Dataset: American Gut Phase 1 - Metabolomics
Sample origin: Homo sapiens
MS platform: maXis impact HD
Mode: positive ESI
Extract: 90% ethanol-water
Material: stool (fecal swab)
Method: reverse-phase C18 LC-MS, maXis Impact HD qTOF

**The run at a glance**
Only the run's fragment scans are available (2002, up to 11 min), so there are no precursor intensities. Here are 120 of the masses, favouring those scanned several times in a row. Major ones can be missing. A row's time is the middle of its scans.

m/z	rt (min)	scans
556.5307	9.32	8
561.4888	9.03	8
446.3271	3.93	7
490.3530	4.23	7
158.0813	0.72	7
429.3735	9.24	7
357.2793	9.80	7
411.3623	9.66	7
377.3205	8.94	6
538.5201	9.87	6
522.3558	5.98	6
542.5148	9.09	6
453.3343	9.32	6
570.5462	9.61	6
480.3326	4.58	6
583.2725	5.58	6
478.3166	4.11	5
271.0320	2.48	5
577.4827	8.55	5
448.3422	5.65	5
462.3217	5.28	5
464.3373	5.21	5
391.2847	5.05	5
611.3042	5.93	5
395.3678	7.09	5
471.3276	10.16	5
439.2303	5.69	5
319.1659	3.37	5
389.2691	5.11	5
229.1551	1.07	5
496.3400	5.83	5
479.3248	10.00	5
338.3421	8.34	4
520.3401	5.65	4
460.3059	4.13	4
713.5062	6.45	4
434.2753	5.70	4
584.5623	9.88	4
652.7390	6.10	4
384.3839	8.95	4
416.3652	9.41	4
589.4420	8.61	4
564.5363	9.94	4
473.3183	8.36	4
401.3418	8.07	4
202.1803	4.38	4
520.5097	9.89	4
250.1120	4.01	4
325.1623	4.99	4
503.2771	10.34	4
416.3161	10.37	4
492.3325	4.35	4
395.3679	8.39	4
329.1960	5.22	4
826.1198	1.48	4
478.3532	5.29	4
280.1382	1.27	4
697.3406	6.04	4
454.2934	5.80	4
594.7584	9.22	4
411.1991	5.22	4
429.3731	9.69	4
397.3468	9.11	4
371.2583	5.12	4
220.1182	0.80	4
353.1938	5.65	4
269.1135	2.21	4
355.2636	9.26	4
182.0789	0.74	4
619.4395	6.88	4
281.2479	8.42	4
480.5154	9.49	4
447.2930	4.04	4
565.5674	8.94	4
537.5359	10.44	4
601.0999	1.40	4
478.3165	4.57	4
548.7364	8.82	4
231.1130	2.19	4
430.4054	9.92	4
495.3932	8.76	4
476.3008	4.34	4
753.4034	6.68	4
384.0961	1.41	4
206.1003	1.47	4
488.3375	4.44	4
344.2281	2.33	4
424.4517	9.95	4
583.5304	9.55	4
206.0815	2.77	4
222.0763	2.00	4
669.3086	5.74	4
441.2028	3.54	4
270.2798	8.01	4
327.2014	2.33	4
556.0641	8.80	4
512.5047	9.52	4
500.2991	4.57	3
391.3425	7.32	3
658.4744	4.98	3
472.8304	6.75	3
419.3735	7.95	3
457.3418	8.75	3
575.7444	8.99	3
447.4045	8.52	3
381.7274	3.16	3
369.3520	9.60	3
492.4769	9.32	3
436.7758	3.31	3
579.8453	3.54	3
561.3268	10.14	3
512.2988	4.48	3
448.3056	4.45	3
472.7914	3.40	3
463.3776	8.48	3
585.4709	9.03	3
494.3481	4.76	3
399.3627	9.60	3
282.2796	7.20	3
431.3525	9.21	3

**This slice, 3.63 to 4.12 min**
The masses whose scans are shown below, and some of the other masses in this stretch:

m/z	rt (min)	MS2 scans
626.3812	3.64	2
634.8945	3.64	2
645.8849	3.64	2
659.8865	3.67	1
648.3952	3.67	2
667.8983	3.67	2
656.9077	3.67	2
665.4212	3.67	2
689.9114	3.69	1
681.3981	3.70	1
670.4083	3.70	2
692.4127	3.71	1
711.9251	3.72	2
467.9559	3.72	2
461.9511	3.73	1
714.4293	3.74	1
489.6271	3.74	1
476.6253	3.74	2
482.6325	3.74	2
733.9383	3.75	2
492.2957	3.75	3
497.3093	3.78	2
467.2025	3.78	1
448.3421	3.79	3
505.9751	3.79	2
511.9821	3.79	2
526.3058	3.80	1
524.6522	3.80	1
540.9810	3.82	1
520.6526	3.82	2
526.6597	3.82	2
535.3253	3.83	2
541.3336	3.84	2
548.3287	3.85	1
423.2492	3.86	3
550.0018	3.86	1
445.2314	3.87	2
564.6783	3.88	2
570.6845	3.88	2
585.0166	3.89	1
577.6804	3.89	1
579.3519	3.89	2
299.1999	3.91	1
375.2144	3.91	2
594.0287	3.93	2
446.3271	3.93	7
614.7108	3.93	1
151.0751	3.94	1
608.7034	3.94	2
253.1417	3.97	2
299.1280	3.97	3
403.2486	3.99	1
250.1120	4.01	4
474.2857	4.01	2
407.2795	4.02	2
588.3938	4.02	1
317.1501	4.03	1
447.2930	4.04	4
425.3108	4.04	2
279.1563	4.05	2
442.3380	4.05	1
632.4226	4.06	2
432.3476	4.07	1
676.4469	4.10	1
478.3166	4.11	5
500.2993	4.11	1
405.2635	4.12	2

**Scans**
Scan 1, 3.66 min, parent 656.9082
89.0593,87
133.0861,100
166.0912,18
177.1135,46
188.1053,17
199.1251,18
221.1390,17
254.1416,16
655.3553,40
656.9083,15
Fragments with one fitting formula: 133.0861 C6H13O3+, 89.0593 C4H9O2+. Possible markers: 133.0861 (polyethylene glycol unit), 89.0593 (polyethylene glycol unit). No formula scored well. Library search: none.

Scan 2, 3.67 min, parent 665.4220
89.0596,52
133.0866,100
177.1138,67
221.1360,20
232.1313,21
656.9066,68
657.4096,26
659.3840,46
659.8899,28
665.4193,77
Tentative composition C32H66KO11+. This scan alone may not settle the call.

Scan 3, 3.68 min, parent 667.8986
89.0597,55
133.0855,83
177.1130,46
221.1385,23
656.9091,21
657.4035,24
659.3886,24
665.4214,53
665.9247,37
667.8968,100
Fragments with one fitting formula: 133.0855 C6H13O3+, 89.0597 C4H9O2+. Possible markers: 133.0855 (polyethylene glycol unit), 89.0597 (polyethylene glycol unit). No formula scored well. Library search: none.

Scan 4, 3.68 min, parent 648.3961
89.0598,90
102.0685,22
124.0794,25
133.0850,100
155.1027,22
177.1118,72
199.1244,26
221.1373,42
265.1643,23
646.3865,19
Tentative composition C32H58NO12+. This scan alone may not settle the call.
Assigned peaks: 89.0598 C4H9O2+; 133.0850 C6H13O3+; 177.1118 C8H17O4+; 221.1373 C10H21O5+; 265.1643 C12H25O6+

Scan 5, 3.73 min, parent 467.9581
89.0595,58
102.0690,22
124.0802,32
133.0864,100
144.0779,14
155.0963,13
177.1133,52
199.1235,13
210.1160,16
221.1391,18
Fragments with one fitting formula: 89.0595 C4H9O2+. Possible markers: 89.0595 (polyethylene glycol unit). No formula scored well. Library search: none.

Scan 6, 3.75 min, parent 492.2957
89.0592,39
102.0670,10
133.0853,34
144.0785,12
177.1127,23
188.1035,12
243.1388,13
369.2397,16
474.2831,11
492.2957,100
Tentative composition C27H42NO7+.
Assigned peaks: 474.2831 C27H40NO6+ (H2O lost); 492.2957 C27H42NO7+ precursor

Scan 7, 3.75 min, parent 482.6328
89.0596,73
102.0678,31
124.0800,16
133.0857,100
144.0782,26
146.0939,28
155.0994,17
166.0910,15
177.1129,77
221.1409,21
Fragments with one fitting formula: 133.0857 C6H13O3+, 89.0596 C4H9O2+. Possible markers: 133.0857 (polyethylene glycol unit), 89.0596 (polyethylene glycol unit). No formula scored well. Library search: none.

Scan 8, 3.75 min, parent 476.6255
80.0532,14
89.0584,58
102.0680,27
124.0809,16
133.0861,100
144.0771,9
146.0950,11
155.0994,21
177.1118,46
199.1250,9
Fragments with one fitting formula: 133.0861 C6H13O3+. Possible markers: 133.0861 (polyethylene glycol unit). No formula scored well. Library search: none.

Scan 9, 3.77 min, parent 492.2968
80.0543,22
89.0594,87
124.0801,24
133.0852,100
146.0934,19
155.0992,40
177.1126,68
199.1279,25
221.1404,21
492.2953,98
Tentative composition C27H42NO7+. This scan alone may not settle the call.

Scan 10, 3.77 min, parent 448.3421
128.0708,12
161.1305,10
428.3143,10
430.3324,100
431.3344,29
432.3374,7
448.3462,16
The ion is C27H46NO4+. This scan alone may not settle the call.
Assigned peaks: 128.0708 C6H10NO2+; 430.3324 C27H44NO3+ (H2O lost); 448.3462 C27H46NO4+ precursor

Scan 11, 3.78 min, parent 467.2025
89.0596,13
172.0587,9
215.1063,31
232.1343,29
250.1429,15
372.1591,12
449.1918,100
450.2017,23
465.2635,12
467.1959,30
Losses from the precursor: H2O to 449.1918. Fragments with one fitting formula: 89.0596 C4H9O2+. No formula scored well. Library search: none.

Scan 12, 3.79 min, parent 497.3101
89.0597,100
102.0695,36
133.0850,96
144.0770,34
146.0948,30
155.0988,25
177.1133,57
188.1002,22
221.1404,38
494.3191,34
Tentative composition C27H45O8+. This scan alone may not settle the call.

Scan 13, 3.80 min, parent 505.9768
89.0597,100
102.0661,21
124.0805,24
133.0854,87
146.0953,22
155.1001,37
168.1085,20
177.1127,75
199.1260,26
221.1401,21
Fragments with one fitting formula: 133.0854 C6H13O3+, 102.0661 C3H8N3O+, 89.0597 C4H9O2+. Possible markers: 133.0854 (polyethylene glycol unit), 89.0597 (polyethylene glycol unit). Formula candidates: C10H14N5O13P2S+ 0.14. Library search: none.

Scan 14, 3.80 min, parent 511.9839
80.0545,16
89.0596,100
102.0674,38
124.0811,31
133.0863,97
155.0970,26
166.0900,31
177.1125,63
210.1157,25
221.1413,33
Fragments with one fitting formula: 133.0863 C6H13O3+, 89.0596 C4H9O2+. Possible markers: 133.0863 (polyethylene glycol unit), 89.0596 (polyethylene glycol unit). No formula scored well. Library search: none.

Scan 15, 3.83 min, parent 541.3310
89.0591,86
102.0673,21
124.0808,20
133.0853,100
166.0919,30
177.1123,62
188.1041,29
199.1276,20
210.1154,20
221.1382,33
Fragments with one fitting formula: 89.0591 C4H9O2+. Possible markers: 89.0591 (polyethylene glycol unit). No formula scored well. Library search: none.

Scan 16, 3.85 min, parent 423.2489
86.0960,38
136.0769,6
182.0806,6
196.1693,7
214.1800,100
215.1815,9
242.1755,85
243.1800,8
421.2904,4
Ion C22H35N2O6+, likely [M+H]+ of C22H34N2O6; structure open.
Ranked candidates for C22H34N2O6 [M+H]+: 6% CCCCC(O)CC(=O)NC(C(=O)NC(Cc1ccc(O)cc1)C(=O)O)C(C)CC (in silico); 4% CCCCC(O)CC(=O)NC(CC(C)C)C(=O)NC(Cc1ccc(O)cc1)C(=O)O (in silico); 90% none of these
Assigned peaks: 86.0960 C5H12N+; 182.0806 C9H12NO3+; 196.1693 C12H22NO+; 214.1800 C12H24NO2+; 242.1755 C13H24NO3+

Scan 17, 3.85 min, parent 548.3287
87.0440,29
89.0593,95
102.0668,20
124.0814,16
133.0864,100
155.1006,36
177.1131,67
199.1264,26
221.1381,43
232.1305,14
Tentative composition C23H50NO13+. The call may need more than this one scan.
Ranked candidates for C23H46O13 [M+NH4]+: 11% O=COCCOCCOCCOCCOCCOCCOCCOCCOCCOCCOCCO (in silico); 89% none of these
Assigned peaks: 87.0440 C4H7O2+; 89.0593 C4H9O2+; 133.0864 C6H13O3+; 221.1381 C10H21O5+

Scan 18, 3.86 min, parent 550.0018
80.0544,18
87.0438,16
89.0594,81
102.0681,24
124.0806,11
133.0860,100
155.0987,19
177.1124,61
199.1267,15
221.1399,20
Fragments with one fitting formula: 133.0860 C6H13O3+, 89.0594 C4H9O2+, 87.0438 C4H7O2+. Possible markers: 133.0860 (polyethylene glycol unit), 89.0594 (polyethylene glycol unit). No formula scored well. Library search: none.

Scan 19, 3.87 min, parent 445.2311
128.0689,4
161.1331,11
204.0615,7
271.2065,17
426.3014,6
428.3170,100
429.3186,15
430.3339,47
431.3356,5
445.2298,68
Comes out with scan 16, and together they fit one molecule, C22H34N2O6, as [M+H]+ there and [M+Na]+ here. The ion is then C22H34N2NaO6+.

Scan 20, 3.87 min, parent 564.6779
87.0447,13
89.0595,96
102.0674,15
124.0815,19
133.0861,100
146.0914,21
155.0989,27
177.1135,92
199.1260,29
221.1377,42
Fragments with one fitting formula: 133.0861 C6H13O3+, 89.0595 C4H9O2+. Possible markers: 133.0861 (polyethylene glycol unit), 89.0595 (polyethylene glycol unit). No formula scored well. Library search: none.

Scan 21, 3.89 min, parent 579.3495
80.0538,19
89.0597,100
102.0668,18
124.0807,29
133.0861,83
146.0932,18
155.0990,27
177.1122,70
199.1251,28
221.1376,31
Fragments with one fitting formula: 133.0861 C6H13O3+, 89.0597 C4H9O2+. Possible markers: 133.0861 (polyethylene glycol unit), 89.0597 (polyethylene glycol unit). No formula scored well. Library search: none.

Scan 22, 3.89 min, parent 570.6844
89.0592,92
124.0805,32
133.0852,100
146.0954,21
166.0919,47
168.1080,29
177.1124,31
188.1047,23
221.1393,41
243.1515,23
Fragments with one fitting formula: 89.0592 C4H9O2+. Possible markers: 89.0592 (polyethylene glycol unit). No formula scored well. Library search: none.

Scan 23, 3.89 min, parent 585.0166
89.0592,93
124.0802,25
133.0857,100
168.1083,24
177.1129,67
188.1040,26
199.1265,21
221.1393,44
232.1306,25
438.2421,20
Fragments with one fitting formula: 133.0857 C6H13O3+, 89.0592 C4H9O2+. Possible markers: 133.0857 (polyethylene glycol unit), 89.0592 (polyethylene glycol unit). No formula scored well. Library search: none.

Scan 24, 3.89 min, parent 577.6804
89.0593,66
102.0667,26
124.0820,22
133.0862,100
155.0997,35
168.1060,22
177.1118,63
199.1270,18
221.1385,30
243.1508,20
Fragments with one fitting formula: 133.0862 C6H13O3+, 89.0593 C4H9O2+. Possible markers: 133.0862 (polyethylene glycol unit), 89.0593 (polyethylene glycol unit). No formula scored well. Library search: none.

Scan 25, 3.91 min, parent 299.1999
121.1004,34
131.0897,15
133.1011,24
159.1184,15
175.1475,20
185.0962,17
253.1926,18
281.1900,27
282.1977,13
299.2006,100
Tentative composition C20H27O2+.

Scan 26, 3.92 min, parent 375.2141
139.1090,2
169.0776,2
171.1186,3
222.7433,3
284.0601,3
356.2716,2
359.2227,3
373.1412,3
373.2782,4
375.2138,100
Tentative composition C20H32NaO5+.

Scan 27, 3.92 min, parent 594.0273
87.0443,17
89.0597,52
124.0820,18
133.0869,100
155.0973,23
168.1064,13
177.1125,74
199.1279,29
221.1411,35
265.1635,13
Fragments with one fitting formula: 89.0597 C4H9O2+, 87.0443 C4H7O2+. Possible markers: 89.0597 (polyethylene glycol unit). No formula scored well. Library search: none.

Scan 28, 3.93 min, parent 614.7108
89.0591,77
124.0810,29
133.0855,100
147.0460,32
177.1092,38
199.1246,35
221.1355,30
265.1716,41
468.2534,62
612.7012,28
Fragments with one fitting formula: 133.0855 C6H13O3+, 89.0591 C4H9O2+. Possible markers: 133.0855 (polyethylene glycol unit), 89.0591 (polyethylene glycol unit). No formula scored well. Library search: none.

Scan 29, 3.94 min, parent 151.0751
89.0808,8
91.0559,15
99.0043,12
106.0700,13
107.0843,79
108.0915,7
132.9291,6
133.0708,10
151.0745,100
The ion is C9H11O2+. This scan alone may not settle the call.

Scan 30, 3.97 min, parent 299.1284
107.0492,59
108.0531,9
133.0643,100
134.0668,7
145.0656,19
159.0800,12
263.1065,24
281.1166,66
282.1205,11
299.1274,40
Level 3: C18H18O4 | [M+H]+ | Enterolactone or isomer | O=C1OCC(Cc2cccc(O)c2)C1Cc1cccc(O)c1. Belongs to Lignans, neolignans and related compounds / Furanoid lignans.
Assigned peaks: 107.0492 C7H7O+; 133.0643 C9H9O+; 145.0656 C10H9O+; 159.0800 C11H11O+; 263.1065 C18H15O2+ (2 H2O lost); 281.1166 C18H17O3+ (H2O lost); 299.1274 C18H19O4+ precursor

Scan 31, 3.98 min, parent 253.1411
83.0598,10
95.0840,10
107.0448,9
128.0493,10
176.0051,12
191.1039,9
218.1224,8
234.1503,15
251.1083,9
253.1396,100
Tentative composition C12H22NaO4+. This ion alone may not settle the call.

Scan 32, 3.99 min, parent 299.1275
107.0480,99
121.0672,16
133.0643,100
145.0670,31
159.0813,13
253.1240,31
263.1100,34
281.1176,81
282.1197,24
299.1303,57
Losses from the precursor: H2O to 281.1176. No formula scored well. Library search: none.

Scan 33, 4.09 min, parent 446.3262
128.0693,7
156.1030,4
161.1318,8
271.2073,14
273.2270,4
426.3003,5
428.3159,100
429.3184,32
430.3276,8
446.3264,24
The ion is C27H44NO4+. This scan alone may not settle the call.
Assigned peaks: 161.1318 C12H17+; 428.3159 C27H42NO3+ (H2O lost); 446.3264 C27H44NO4+ precursor

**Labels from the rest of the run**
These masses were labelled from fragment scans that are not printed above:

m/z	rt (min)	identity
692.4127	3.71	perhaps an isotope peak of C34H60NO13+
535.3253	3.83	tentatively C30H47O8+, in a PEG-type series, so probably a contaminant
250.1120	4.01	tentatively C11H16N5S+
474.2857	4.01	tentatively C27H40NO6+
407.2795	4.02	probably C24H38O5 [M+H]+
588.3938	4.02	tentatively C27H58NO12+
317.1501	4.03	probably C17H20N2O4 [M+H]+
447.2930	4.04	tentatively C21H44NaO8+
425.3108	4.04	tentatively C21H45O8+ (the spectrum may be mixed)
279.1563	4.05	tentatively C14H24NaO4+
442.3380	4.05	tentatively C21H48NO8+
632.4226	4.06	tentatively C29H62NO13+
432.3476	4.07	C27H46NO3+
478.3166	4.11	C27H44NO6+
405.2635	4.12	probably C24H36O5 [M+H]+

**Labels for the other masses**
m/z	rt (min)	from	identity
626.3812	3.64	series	probably an ethoxylated polymer, one of a series with steps of C2H4O
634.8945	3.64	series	probably an ethoxylated polymer, one of a series with steps of C2H4O
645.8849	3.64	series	probably an ethoxylated polymer, one of a series with steps of C2H4O
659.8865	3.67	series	probably an ethoxylated polymer, one of a series with steps of C2H4O
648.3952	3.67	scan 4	tentatively C32H58NO12+, in a PEG-type series, so probably a contaminant
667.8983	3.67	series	probably an ethoxylated polymer, one of a series with steps of C2H4O
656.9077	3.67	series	probably an ethoxylated polymer, one of a series with steps of C2H4O
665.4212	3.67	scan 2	tentatively C32H66KO11+
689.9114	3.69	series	probably an ethoxylated polymer, one of a series with steps of C2H4O
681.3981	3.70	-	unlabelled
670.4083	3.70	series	probably an ethoxylated polymer, one of a series with steps of C2H4O
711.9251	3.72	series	probably an ethoxylated polymer, one of a series with steps of C2H4O
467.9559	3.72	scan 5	unlabelled
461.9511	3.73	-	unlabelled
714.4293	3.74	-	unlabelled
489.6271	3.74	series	probably an ethoxylated polymer, one of a series with steps of C2H4O
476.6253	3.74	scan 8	unlabelled
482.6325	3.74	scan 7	unlabelled
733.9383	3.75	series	probably an ethoxylated polymer, one of a series with steps of C2H4O
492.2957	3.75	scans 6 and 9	tentatively C27H42NO7+
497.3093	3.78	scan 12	tentatively C27H45O8+
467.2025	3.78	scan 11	unlabelled
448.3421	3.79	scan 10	probably C27H46NO4+
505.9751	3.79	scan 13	unlabelled
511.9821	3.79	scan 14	unlabelled
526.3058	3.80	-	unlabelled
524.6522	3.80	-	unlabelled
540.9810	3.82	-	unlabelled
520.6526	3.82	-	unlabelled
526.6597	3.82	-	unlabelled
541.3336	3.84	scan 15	unlabelled
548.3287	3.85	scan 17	tentatively C23H50NO13+, in a PEG-type series, so probably a contaminant
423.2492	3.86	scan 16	probably C22H34N2O6 [M+H]+
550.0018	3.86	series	probably an ethoxylated polymer, one of a series with steps of C2H4O
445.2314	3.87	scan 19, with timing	probably [M+Na]+ of the molecule that gives 423.2492 (C22H34N2O6)
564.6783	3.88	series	probably an ethoxylated polymer, one of a series with steps of C2H4O
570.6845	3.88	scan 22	unlabelled
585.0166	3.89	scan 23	unlabelled
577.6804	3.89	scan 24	unlabelled
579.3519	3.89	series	probably an ethoxylated polymer, one of a series with steps of C2H4O
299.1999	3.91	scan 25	tentatively C20H27O2+
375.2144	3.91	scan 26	tentatively C20H32NaO5+
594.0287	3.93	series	probably an ethoxylated polymer, one of a series with steps of C2H4O
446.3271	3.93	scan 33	probably C27H44NO4+
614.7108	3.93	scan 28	unlabelled
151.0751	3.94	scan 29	probably C9H11O2+
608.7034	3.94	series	probably an ethoxylated polymer, one of a series with steps of C2H4O
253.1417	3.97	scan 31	tentatively C12H22NaO4+
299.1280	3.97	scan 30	tentatively Enterolactone or an isomer, C18H18O4 [M+H]+
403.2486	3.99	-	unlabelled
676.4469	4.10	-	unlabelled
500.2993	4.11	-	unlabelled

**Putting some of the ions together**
- At 3.86 min, 2 masses probably come from one molecule, C22H34N2O6: 423.2492 [M+H]+ and 445.2314 [M+Na]+.